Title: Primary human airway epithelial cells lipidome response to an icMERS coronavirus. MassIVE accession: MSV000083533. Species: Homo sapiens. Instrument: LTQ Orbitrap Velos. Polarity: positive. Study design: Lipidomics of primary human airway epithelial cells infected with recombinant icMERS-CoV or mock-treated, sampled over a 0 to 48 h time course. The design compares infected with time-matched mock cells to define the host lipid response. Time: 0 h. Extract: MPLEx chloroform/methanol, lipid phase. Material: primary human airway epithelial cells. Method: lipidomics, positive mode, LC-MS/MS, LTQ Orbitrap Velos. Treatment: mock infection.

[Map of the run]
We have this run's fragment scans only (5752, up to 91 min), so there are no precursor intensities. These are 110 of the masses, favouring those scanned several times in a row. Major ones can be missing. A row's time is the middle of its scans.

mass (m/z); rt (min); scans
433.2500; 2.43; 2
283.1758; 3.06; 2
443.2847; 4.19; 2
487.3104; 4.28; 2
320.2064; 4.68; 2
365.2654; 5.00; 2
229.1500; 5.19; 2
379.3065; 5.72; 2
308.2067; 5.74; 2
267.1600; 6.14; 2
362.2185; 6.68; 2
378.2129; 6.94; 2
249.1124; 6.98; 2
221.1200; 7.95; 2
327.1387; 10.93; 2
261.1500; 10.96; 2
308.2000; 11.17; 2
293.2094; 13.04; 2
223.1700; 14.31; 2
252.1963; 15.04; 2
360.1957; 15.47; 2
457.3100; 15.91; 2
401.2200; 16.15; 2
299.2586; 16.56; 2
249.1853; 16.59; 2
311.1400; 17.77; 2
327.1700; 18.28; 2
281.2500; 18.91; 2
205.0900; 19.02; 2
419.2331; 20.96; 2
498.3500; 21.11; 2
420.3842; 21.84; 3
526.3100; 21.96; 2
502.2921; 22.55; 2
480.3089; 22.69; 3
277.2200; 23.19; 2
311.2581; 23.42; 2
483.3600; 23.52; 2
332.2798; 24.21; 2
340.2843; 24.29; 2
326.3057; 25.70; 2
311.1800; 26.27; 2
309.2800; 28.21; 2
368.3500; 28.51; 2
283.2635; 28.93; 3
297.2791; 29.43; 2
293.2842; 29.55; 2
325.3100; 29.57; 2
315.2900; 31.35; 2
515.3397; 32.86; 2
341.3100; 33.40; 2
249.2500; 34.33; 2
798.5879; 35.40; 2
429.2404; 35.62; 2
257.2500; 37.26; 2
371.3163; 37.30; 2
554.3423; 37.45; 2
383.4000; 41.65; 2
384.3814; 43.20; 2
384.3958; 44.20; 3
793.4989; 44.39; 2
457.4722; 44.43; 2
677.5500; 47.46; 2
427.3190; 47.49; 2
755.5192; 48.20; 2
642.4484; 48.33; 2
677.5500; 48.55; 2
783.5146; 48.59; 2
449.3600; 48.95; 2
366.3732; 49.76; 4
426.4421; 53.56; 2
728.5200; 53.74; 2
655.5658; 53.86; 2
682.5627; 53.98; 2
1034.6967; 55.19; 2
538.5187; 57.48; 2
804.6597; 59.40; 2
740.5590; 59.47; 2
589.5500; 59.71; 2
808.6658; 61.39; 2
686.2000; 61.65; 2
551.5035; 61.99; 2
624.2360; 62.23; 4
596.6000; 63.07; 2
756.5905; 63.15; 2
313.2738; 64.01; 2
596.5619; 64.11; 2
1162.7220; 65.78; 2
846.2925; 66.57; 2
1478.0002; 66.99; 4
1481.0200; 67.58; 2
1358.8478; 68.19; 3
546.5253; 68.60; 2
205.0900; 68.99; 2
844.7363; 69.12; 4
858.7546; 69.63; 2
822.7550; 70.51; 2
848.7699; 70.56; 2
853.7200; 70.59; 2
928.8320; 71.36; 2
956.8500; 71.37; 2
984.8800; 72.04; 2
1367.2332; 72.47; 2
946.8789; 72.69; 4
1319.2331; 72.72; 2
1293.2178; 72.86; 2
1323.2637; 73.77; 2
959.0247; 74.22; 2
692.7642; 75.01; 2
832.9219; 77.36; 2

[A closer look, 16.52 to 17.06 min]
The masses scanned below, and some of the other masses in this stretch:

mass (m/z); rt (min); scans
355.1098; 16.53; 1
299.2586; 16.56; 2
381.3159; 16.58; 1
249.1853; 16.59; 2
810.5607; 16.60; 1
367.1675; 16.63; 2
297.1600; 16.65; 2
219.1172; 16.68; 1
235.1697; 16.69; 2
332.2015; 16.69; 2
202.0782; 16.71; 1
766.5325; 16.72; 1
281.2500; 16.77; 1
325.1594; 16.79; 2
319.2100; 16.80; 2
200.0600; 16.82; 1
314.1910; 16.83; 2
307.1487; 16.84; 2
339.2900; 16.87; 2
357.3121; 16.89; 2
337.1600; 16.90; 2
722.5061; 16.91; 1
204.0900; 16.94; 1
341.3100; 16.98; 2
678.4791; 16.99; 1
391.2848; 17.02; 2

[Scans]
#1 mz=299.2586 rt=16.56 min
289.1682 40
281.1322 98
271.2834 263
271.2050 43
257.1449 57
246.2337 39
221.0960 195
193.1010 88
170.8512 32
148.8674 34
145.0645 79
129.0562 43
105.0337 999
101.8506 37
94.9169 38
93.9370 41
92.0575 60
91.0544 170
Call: Tentative composition C18H35O3+. Another ion of the same compound would help confirm this.

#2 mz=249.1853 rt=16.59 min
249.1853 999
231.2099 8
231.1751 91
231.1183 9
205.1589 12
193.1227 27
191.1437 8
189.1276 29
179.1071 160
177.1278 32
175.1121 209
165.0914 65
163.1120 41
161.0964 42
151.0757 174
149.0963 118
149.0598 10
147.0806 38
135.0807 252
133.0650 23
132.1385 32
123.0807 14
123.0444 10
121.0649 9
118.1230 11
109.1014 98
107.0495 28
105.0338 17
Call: Likely formula C16H24O2 ([M+H]+, ion C16H25O2+).

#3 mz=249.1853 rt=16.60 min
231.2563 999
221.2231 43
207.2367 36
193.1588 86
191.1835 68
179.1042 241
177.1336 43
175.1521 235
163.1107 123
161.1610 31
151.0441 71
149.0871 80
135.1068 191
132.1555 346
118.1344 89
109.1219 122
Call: The ion is C16H25O2+. This scan alone may not settle the call. Much of the strong signal is not assigned to this ion.

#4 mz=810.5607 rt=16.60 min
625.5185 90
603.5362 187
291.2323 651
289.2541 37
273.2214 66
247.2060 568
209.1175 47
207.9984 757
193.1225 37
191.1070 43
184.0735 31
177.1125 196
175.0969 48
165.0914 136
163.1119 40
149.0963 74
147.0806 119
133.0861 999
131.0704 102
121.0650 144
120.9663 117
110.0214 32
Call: [M+NH4]+ of C41H76O14; a weak lead is CCCCCCCCCc1ccc(OCCOCCOCCOCCOCCOCCOCCOCCOCCOCCOCCOCCOCCO)cc1 or something close to it.
Structure candidates for C41H76O14 [M+NH4]+, most likely first:
- CCCCCCCCCc1ccc(OCCOCCOCCOCCOCCOCCOCCOCCOCCOCCOCCOCCOCCO)cc1, p=0.38
- CCC(C)CCC(CC)c1ccc(OCCOCCOCCOCCOCCOCCOCCOCCOCCOCCOCCOCCOCCO)cc1, p=0.06
- CCCCCCC(C)(C)c1ccc(OCCOCCOCCOCCOCCOCCOCCOCCOCCOCCOCCOCCOCCO)cc1, p=0.05
- CCCCCC(C)(CC)c1ccc(OCCOCCOCCOCCOCCOCCOCCOCCOCCOCCOCCOCCOCCO)cc1, p=0.04
- other, p=0.47

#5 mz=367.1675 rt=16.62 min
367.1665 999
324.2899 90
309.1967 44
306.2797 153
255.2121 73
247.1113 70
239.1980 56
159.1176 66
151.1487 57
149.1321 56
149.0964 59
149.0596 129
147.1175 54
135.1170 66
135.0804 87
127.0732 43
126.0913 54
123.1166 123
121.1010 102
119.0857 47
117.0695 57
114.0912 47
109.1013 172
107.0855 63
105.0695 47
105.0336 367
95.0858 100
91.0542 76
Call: Tentative composition C24H24NaO2+. Another ion of the same compound would help confirm this.

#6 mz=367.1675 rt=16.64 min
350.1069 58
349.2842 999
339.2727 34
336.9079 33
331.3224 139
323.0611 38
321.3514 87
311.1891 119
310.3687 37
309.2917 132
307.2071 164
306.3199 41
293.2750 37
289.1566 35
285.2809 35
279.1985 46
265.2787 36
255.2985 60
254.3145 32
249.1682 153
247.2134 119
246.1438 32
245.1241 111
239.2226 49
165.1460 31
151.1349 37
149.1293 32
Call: Tentative composition C24H24NaO2+. Another ion of the same compound would help confirm this.

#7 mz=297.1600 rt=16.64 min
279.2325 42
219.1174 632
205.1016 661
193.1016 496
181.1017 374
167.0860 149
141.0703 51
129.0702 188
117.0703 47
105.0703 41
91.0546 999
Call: Fragments with one fitting formula: 141.0703 C11H9+, 129.0702 C10H9+, 91.0546 C7H7+.

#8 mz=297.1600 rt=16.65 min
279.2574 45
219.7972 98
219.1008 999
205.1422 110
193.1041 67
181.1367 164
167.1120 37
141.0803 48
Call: Ranked ion formulas (unconfirmed): C16H26O3P+ 0.11.

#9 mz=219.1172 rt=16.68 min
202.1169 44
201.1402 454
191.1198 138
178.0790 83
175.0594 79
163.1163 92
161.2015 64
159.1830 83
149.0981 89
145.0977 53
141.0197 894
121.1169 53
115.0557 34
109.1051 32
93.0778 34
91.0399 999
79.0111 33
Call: Tentative composition C17H15+. This scan alone may not settle the call. Much of the strong signal is not assigned to this ion.

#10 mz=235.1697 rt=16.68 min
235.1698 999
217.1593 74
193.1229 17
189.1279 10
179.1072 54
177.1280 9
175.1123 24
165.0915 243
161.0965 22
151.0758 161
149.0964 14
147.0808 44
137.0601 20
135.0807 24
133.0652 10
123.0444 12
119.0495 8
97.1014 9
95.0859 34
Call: Likely formula C15H22O2 ([M+H]+, ion C15H23O2+).

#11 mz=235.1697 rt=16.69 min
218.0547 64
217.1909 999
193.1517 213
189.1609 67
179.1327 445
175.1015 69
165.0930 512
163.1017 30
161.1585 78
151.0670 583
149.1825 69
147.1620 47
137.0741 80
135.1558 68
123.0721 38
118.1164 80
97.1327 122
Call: The ion is C15H23O2+. This scan alone may not settle the call. Much of the strong signal is not assigned to this ion.

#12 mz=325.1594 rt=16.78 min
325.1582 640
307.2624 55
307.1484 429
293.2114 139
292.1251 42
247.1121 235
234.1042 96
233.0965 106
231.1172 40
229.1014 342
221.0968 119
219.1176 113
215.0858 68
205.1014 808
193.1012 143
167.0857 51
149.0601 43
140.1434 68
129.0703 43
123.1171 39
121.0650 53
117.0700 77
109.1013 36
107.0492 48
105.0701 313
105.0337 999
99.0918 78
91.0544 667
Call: The ion is C24H21O+.

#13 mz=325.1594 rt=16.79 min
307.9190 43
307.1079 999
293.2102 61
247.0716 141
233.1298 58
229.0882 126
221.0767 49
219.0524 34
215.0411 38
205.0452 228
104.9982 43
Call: The ion is C24H21O+. This scan alone may not settle the call. Much of the strong signal is not assigned to this ion.

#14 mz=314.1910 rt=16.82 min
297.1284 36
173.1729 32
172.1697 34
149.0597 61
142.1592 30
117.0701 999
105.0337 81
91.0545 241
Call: Tentative composition C23H24N+.

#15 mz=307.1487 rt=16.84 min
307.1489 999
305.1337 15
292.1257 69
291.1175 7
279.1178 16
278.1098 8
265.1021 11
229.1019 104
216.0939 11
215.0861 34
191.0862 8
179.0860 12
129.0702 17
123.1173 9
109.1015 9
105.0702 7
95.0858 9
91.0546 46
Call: Tentative composition C24H19+.

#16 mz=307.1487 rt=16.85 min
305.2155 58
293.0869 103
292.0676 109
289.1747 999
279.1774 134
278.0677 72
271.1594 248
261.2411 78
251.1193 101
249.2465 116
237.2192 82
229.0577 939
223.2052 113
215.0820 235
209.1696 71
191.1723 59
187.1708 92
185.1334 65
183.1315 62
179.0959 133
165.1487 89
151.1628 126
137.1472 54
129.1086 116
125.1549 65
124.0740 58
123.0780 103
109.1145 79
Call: Tentative composition C24H19+. This scan alone may not settle the call.

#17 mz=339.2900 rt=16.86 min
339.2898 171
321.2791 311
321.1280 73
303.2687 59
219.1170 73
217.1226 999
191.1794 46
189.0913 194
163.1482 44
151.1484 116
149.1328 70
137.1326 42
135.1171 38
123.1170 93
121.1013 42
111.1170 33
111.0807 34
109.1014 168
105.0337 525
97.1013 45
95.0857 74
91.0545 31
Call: The ion is C21H39O3+.

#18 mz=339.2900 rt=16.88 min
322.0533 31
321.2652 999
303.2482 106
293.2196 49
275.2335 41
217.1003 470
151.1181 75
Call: The ion is C21H39O3+. This scan alone may not settle the call. Much of the strong signal is not assigned to this ion.

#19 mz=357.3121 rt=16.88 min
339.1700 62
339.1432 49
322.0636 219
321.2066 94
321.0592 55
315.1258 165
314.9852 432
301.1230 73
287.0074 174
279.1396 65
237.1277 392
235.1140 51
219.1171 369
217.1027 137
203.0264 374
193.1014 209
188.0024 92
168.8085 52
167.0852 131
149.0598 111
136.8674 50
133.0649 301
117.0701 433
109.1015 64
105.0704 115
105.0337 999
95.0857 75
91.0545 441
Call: Ranked ion formulas (unconfirmed): C20H41N2O3+ 0.14. Fragments with one fitting formula: 117.0701 C9H9+, 109.1015 C8H13+, 105.0704 C8H9+, 95.0857 C7H11+, 91.0545 C7H7+.

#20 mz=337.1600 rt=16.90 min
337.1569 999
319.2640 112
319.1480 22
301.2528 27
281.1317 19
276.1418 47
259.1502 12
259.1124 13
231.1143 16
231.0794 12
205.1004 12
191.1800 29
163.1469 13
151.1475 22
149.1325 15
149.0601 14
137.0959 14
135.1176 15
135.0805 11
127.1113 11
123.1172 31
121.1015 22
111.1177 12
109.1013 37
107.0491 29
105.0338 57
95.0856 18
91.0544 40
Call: Precursor loses C6H6 to 259.1124. Fragments with one fitting formula: 151.1475 C11H19+, 123.1172 C9H15+, 121.1015 C9H13+, 109.1013 C8H13+, 91.0544 C7H7+.

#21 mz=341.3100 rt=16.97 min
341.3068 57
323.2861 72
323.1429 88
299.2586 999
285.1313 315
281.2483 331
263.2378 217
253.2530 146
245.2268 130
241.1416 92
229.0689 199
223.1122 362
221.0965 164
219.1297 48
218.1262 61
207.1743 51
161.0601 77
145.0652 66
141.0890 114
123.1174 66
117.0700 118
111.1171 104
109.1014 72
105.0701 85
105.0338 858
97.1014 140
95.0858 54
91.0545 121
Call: Fragments with one fitting formula: 117.0700 C9H9+, 111.1171 C8H15+, 105.0701 C8H9+, 97.1014 C7H13+, 91.0545 C7H7+.

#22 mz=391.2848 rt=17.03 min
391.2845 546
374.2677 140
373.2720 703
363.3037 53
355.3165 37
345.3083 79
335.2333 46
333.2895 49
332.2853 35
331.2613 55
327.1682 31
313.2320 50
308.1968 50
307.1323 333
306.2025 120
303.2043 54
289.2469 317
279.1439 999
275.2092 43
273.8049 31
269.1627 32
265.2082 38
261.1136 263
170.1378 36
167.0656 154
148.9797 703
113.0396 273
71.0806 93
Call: Tentative composition C24H39O4+. Much of the strong signal is not assigned to this ion.

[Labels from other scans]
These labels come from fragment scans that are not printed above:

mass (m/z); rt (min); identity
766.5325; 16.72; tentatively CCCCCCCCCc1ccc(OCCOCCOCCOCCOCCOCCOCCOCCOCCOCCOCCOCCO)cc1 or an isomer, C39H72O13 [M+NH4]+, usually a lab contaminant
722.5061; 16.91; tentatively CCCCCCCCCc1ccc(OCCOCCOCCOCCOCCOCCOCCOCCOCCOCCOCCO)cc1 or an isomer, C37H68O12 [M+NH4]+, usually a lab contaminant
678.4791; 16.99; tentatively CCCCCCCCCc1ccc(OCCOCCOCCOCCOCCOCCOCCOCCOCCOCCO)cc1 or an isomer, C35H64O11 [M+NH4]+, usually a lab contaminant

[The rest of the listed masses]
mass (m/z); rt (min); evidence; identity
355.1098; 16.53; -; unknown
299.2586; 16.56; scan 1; tentatively C18H35O3+
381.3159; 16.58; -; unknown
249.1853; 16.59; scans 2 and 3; probably C16H24O2 [M+H]+
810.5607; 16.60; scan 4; tentatively CCCCCCCCCc1ccc(OCCOCCOCCOCCOCCOCCOCCOCCOCCOCCOCCOCCOCCO)cc1 or an isomer, C41H76O14 [M+NH4]+, usually a lab contaminant
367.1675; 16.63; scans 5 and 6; tentatively C24H24NaO2+
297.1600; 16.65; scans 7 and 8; unknown
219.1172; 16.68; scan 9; tentatively C17H15+ (the spectrum may be mixed)
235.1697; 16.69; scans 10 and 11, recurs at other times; probably C15H22O2 [M+H]+ (perhaps background, or a peak's tail)
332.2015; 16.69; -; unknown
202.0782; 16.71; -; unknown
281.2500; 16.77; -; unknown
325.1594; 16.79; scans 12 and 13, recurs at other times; C24H21O+ (perhaps background, or a peak's tail)
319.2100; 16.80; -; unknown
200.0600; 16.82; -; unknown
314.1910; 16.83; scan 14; tentatively C23H24N+
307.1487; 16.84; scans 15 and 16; tentatively C24H19+
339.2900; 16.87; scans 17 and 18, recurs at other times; probably C21H39O3+ (perhaps background, or a peak's tail)
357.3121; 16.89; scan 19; unknown
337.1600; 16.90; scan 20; unknown
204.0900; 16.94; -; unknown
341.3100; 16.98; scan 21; unknown
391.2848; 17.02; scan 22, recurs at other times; tentatively C24H39O4+ (the spectrum may be mixed) (perhaps background, or a peak's tail)